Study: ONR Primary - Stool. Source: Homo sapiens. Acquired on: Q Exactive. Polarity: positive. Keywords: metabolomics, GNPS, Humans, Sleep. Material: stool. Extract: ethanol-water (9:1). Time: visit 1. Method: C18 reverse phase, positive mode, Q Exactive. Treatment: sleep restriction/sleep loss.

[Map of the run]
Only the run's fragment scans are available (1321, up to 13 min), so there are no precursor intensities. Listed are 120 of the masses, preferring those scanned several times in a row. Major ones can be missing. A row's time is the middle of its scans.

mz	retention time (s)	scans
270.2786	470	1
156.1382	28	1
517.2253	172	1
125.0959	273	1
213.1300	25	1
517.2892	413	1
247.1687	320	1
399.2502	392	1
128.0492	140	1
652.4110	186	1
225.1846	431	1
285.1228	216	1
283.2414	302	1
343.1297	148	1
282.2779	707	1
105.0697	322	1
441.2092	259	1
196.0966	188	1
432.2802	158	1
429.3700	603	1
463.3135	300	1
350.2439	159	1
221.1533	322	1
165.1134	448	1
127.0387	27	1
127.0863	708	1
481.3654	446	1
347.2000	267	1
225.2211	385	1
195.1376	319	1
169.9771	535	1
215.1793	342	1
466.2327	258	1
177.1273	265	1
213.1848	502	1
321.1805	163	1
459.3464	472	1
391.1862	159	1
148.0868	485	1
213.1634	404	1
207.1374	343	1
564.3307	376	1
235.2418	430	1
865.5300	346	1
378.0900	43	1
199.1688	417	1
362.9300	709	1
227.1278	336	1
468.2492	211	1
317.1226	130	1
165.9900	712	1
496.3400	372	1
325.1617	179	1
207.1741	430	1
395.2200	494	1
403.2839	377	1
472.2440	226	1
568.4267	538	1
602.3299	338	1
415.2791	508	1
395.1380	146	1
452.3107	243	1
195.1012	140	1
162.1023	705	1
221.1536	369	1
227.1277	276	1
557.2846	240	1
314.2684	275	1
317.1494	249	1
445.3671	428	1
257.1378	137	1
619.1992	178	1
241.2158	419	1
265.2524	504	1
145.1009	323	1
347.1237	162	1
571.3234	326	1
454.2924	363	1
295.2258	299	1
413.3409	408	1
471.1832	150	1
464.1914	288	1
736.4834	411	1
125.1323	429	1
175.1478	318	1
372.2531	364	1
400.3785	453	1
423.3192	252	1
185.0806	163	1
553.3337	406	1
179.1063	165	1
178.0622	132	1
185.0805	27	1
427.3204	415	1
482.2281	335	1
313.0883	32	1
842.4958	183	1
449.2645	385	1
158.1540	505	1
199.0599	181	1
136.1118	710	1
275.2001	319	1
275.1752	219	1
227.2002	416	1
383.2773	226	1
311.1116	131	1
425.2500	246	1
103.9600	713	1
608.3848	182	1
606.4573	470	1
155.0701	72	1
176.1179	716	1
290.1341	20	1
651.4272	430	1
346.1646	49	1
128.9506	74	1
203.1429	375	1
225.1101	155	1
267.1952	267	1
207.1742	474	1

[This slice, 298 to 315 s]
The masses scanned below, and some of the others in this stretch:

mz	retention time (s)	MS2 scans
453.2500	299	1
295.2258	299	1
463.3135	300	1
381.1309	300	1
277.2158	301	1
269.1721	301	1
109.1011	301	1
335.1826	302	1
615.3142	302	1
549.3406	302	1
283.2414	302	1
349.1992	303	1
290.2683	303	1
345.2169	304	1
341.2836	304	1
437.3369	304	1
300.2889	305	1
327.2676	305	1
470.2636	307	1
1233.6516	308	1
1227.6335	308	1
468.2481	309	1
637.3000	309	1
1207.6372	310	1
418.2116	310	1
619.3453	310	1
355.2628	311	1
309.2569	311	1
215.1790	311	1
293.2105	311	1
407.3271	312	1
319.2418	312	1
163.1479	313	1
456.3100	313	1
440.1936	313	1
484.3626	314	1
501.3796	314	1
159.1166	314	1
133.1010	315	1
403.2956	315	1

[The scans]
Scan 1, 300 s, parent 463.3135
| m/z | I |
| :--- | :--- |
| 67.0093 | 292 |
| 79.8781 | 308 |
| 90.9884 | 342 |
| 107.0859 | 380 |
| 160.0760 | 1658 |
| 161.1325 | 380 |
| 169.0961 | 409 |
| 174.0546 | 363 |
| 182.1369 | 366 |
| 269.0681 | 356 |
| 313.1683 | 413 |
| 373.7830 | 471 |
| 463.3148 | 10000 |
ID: Fragments with one fitting formula: 161.1325 C12H17+, 107.0859 C8H11+.

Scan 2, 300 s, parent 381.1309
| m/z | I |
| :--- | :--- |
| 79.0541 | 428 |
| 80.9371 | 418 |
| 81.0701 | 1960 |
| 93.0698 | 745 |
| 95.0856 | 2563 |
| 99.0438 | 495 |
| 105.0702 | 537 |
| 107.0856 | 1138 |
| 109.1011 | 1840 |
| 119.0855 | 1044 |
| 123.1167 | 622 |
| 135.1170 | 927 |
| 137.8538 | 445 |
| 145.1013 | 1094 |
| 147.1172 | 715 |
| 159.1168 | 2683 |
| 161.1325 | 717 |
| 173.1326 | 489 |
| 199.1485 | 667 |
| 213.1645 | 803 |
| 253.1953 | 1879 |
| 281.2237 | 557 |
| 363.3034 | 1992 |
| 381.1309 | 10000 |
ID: Fragments with one fitting formula: 159.1168 C12H15+, 109.1011 C8H13+, 107.0856 C8H11+, 95.0856 C7H11+, 81.0701 C6H9+.

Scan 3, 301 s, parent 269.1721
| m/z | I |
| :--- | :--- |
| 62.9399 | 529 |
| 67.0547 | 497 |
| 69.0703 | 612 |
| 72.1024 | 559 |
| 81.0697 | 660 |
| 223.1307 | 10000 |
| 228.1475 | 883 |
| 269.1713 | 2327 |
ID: Neutral losses: C2H6O to 223.1307. Fragments with one fitting formula: 69.0703 C5H9+. Formula candidates: C13H26NaO4+, score 0.12.

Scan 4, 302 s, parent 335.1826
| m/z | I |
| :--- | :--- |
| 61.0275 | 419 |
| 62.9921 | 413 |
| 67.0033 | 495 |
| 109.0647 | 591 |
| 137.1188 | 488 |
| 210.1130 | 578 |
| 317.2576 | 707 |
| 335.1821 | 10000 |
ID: Best ion formula, uncertain: C17H28NaO5+. This ion alone may not settle the call.

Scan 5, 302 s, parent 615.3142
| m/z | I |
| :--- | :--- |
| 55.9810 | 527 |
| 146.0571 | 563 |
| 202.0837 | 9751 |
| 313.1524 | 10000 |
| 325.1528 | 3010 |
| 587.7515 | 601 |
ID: Fragments: 325.1528 C17H22N2NaO3+, 313.1524 C16H22N2NaO3+, 202.0837 C10H13NNaO2+, 146.0571 C7H9NNaO+. Likely Urobilinogen, CCC1=C(C)C(Cc2[nH]c(Cc3[nH]c(CC4NC(=O)C(C)=C4CC)c(C)c3CCC(=O)O)c(CCC(=O)O)c2C)NC1=O (C33H44N4O6, [M+Na]+). Confidence 0.73. Class: Tetrapyrroles and derivatives.
Ranked candidates for C33H44N4O6 [M+Na]+: Urobilinogen, CCC1=C(C)C(Cc2[nH]c(Cc3[nH]c(CC4NC(=O)C(C)=C4CC)c(C)c3CCC(=O)O)c(CCC(=O)O)c2C)NC1=O: 0.73; CCC1=C(C)C(Cc2[nH]c(Cc3[nH]c(CC4NC(=O)C(CC)=C4C)c(C)c3CCC(=O)O)c(CCC(=O)O)c2C)NC1=O: 0.08; other: 0.19

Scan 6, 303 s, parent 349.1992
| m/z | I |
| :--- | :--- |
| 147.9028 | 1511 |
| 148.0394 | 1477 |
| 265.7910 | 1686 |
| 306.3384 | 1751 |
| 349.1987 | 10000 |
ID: Best ion formula, uncertain: C20H29O5+. This scan alone may not settle the call.

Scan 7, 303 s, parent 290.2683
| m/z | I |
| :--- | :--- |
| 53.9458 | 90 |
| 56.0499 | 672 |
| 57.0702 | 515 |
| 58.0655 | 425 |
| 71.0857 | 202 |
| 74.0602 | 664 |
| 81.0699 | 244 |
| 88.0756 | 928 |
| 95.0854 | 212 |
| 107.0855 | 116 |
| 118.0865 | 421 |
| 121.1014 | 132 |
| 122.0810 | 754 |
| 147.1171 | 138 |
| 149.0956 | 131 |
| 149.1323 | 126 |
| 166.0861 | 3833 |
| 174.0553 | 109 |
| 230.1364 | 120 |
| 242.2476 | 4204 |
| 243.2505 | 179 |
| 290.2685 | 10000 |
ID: Fragments: 242.2476 C15H32NO+, 122.0810 C4H12NO3+, 88.0756 C4H10NO+. Ion C16H36NO3+, likely [M+H]+ of C16H35NO3; structure open. Confidence 0.85. Class: Organonitrogen compounds.
Ranked candidates for C16H35NO3 [M+H]+: N,N-bis(2-hydroxyethyl)dodecan-1-amine oxide, CCCCCCCCCCCC[N+]([O-])(CCO)CCO: 0.49; other: 0.51

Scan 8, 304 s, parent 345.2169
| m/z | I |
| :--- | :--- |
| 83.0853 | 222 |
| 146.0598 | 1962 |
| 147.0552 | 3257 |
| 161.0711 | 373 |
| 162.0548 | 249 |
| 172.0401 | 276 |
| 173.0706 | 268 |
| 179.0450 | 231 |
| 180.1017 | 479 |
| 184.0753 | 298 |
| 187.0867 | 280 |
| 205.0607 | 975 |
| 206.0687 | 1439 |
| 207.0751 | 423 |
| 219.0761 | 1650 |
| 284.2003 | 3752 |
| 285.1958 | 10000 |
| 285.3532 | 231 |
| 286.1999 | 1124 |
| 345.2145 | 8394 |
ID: Neutral losses: C2H4O2 to 285.1958. Formula candidates: C20H29N2O3+, score 0.70. The first would be C20H28N2O3 as [M+H]+. Under C20H29N2O3+: fragments: 285.1958 C18H25N2O+, 284.2003 C19H26NO+, 147.0552 C8H7N2O+.

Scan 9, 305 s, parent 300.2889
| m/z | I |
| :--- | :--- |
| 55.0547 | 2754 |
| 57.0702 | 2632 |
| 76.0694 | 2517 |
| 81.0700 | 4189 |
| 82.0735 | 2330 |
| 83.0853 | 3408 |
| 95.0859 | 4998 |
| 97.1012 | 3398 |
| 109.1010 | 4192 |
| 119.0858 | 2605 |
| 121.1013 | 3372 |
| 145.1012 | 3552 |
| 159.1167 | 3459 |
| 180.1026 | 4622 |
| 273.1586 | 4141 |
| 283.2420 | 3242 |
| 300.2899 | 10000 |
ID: Best ion formula, uncertain: C18H38NO2+. Confidence 0.75.

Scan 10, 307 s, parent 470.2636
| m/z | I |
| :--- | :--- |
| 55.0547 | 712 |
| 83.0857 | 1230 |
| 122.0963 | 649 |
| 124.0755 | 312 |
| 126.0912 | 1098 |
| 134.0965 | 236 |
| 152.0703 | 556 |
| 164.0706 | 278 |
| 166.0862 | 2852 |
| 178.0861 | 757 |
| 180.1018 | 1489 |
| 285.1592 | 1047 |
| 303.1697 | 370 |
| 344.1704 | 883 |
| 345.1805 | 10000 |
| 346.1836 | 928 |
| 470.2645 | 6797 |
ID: Fragments with one fitting formula: 152.0703 C8H10NO2+, 126.0912 C7H12NO+, 122.0963 C8H12N+, 83.0857 C6H11+, 55.0547 C4H7+. Formula candidates: C26H36N3O5+, score 0.33.

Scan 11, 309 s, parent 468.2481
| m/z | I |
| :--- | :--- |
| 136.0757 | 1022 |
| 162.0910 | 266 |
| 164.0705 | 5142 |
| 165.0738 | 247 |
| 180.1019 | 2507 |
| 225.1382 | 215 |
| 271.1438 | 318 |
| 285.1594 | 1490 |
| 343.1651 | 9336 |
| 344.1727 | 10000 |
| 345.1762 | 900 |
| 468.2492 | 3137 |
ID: Formula candidates: C26H34N3O5+, score 0.77. The first would be C26H33N3O5 as [M+H]+. Under C26H34N3O5+: assigned ions: 343.1651 C19H23N2O4+, 164.0705 C9H10NO2+.

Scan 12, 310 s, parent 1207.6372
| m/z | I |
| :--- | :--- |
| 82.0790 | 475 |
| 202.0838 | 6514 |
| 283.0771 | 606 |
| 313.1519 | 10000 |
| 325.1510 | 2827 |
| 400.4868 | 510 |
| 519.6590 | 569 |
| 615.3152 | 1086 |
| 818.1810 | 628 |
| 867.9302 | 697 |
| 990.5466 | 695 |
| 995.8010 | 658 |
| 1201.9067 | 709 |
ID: Best ion formula, uncertain: C66H88N8NaO12+. Confidence 0.58.

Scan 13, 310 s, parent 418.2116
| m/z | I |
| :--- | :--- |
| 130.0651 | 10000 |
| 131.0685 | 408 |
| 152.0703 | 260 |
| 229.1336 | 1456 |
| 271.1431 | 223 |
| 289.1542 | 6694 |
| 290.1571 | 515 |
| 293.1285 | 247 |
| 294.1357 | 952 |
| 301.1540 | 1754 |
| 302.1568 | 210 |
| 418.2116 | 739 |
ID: Peaks explained: 301.1540 C17H21N2O3+, 289.1542 C16H21N2O3+, 229.1336 C14H17N2O+, 130.0651 C9H8N+. Ion C25H28N3O3+, likely [M+H]+ of C25H27N3O3; structure open. Confidence 0.89.

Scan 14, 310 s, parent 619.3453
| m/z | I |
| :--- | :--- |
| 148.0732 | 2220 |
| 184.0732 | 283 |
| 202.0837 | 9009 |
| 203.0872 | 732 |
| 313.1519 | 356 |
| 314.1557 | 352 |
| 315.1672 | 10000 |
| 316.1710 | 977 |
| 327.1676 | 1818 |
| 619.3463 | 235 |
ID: Assigned ions: 327.1676 C17H24N2NaO3+, 202.0837 C10H13NNaO2+, 148.0732 C7H11NNaO+. Likely Stercobilinogen, CCC1C(=O)NC(Cc2[nH]c(Cc3[nH]c(CC4NC(=O)C(C)C4CC)c(C)c3CCC(=O)O)c(CCC(=O)O)c2C)C1C (C33H48N4O6, [M+Na]+). Confidence 0.77.
Ranked candidates for C33H48N4O6 [M+Na]+: Stercobilinogen, CCC1C(=O)NC(Cc2[nH]c(Cc3[nH]c(CC4NC(=O)C(C)C4CC)c(C)c3CCC(=O)O)c(CCC(=O)O)c2C)C1C: 0.77; other: 0.23

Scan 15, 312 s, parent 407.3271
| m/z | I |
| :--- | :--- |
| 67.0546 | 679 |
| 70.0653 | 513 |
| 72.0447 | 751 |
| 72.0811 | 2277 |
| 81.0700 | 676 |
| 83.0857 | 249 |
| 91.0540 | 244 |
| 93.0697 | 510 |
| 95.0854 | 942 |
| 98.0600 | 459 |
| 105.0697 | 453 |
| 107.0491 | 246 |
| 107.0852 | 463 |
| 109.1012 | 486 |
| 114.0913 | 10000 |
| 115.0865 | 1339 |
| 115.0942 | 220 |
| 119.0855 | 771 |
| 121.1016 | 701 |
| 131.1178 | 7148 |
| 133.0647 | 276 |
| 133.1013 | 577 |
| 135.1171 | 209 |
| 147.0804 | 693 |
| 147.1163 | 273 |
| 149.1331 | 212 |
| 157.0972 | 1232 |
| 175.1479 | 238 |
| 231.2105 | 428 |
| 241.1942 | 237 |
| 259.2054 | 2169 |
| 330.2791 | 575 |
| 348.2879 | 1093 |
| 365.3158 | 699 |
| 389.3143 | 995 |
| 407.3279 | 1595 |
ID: Ion C24H43N2O3+, likely [M+H]+ of C24H42N2O3; structure open. Confidence 0.72.

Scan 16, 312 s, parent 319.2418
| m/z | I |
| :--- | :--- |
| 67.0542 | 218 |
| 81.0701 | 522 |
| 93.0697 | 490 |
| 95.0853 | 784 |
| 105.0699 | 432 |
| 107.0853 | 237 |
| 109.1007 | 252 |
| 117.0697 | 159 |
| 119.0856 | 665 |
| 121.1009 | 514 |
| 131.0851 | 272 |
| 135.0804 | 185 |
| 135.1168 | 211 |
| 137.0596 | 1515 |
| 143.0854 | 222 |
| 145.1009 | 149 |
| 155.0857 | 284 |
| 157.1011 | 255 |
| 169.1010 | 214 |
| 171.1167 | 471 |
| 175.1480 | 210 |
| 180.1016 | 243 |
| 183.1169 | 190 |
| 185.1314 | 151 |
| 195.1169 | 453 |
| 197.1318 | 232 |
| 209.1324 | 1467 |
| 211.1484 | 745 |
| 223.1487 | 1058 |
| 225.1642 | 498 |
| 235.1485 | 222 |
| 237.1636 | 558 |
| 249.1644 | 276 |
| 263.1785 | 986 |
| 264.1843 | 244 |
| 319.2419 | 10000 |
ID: Neutral losses: C4H8 to 263.1785. Best ion formula, uncertain: C24H31+. This ion alone may not settle the call. Confidence 0.80.

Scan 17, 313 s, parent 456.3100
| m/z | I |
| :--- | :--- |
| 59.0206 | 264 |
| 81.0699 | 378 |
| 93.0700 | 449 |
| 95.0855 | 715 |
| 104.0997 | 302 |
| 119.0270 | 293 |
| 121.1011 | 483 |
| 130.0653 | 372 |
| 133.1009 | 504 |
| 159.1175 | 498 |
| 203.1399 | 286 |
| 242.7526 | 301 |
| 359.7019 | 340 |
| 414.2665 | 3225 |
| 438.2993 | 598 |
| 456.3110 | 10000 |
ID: Neutral losses: H2O to 438.2993. Fragments: 438.2993 C28H40NO3+, 159.1175 C12H15+, 133.1009 C10H13+, 95.0855 C7H11+. Best ion formula, uncertain: C28H42NO4+. Confidence 0.72.

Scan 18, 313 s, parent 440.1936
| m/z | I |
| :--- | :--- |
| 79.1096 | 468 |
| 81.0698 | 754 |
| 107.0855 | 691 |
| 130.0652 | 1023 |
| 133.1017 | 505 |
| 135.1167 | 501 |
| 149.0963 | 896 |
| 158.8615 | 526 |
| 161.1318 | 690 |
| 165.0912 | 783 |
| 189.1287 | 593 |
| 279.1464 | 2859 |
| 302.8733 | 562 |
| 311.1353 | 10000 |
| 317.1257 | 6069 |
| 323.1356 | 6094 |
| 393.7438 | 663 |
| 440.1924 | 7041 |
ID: Comes out with scan 13, and together they fit one molecule, C25H27N3O3, as [M+H]+ there and [M+Na]+ here. The ion is then C25H27N3NaO3+.

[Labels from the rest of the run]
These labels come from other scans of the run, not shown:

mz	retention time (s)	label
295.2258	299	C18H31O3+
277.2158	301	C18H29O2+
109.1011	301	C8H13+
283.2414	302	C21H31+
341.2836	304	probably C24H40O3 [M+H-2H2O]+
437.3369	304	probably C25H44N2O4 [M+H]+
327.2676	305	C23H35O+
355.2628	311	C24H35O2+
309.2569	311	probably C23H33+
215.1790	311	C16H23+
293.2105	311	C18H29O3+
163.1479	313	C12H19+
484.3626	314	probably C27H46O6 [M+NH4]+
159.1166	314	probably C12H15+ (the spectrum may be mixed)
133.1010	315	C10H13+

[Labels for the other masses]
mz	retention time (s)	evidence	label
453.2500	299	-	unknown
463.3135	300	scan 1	unknown
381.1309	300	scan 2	unknown
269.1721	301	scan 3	unknown
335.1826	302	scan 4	tentatively C17H28NaO5+
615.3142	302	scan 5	likely Urobilinogen, C33H44N4O6 [M+Na]+
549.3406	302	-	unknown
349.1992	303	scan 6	tentatively C20H29O5+
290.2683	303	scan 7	probably C16H35NO3 [M+H]+
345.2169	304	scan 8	unknown
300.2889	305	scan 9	tentatively C18H38NO2+
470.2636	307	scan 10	unknown
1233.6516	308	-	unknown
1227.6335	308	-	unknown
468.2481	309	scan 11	unknown
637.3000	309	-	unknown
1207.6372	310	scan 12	tentatively C66H88N8NaO12+
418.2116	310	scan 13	probably C25H27N3O3 [M+H]+
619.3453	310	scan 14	likely Stercobilinogen, C33H48N4O6 [M+Na]+
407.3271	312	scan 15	probably C24H42N2O3 [M+H]+
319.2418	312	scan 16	tentatively C24H31+
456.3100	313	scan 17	tentatively C28H42NO4+
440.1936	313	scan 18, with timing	probably [M+Na]+ of the molecule that gives 418.2116 (C25H27N3O3)
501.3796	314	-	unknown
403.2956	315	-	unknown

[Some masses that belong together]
- At 310 s, 2 masses probably come from one molecule, C25H27N3O3: 418.2116 [M+H]+ and 440.1936 [M+Na]+.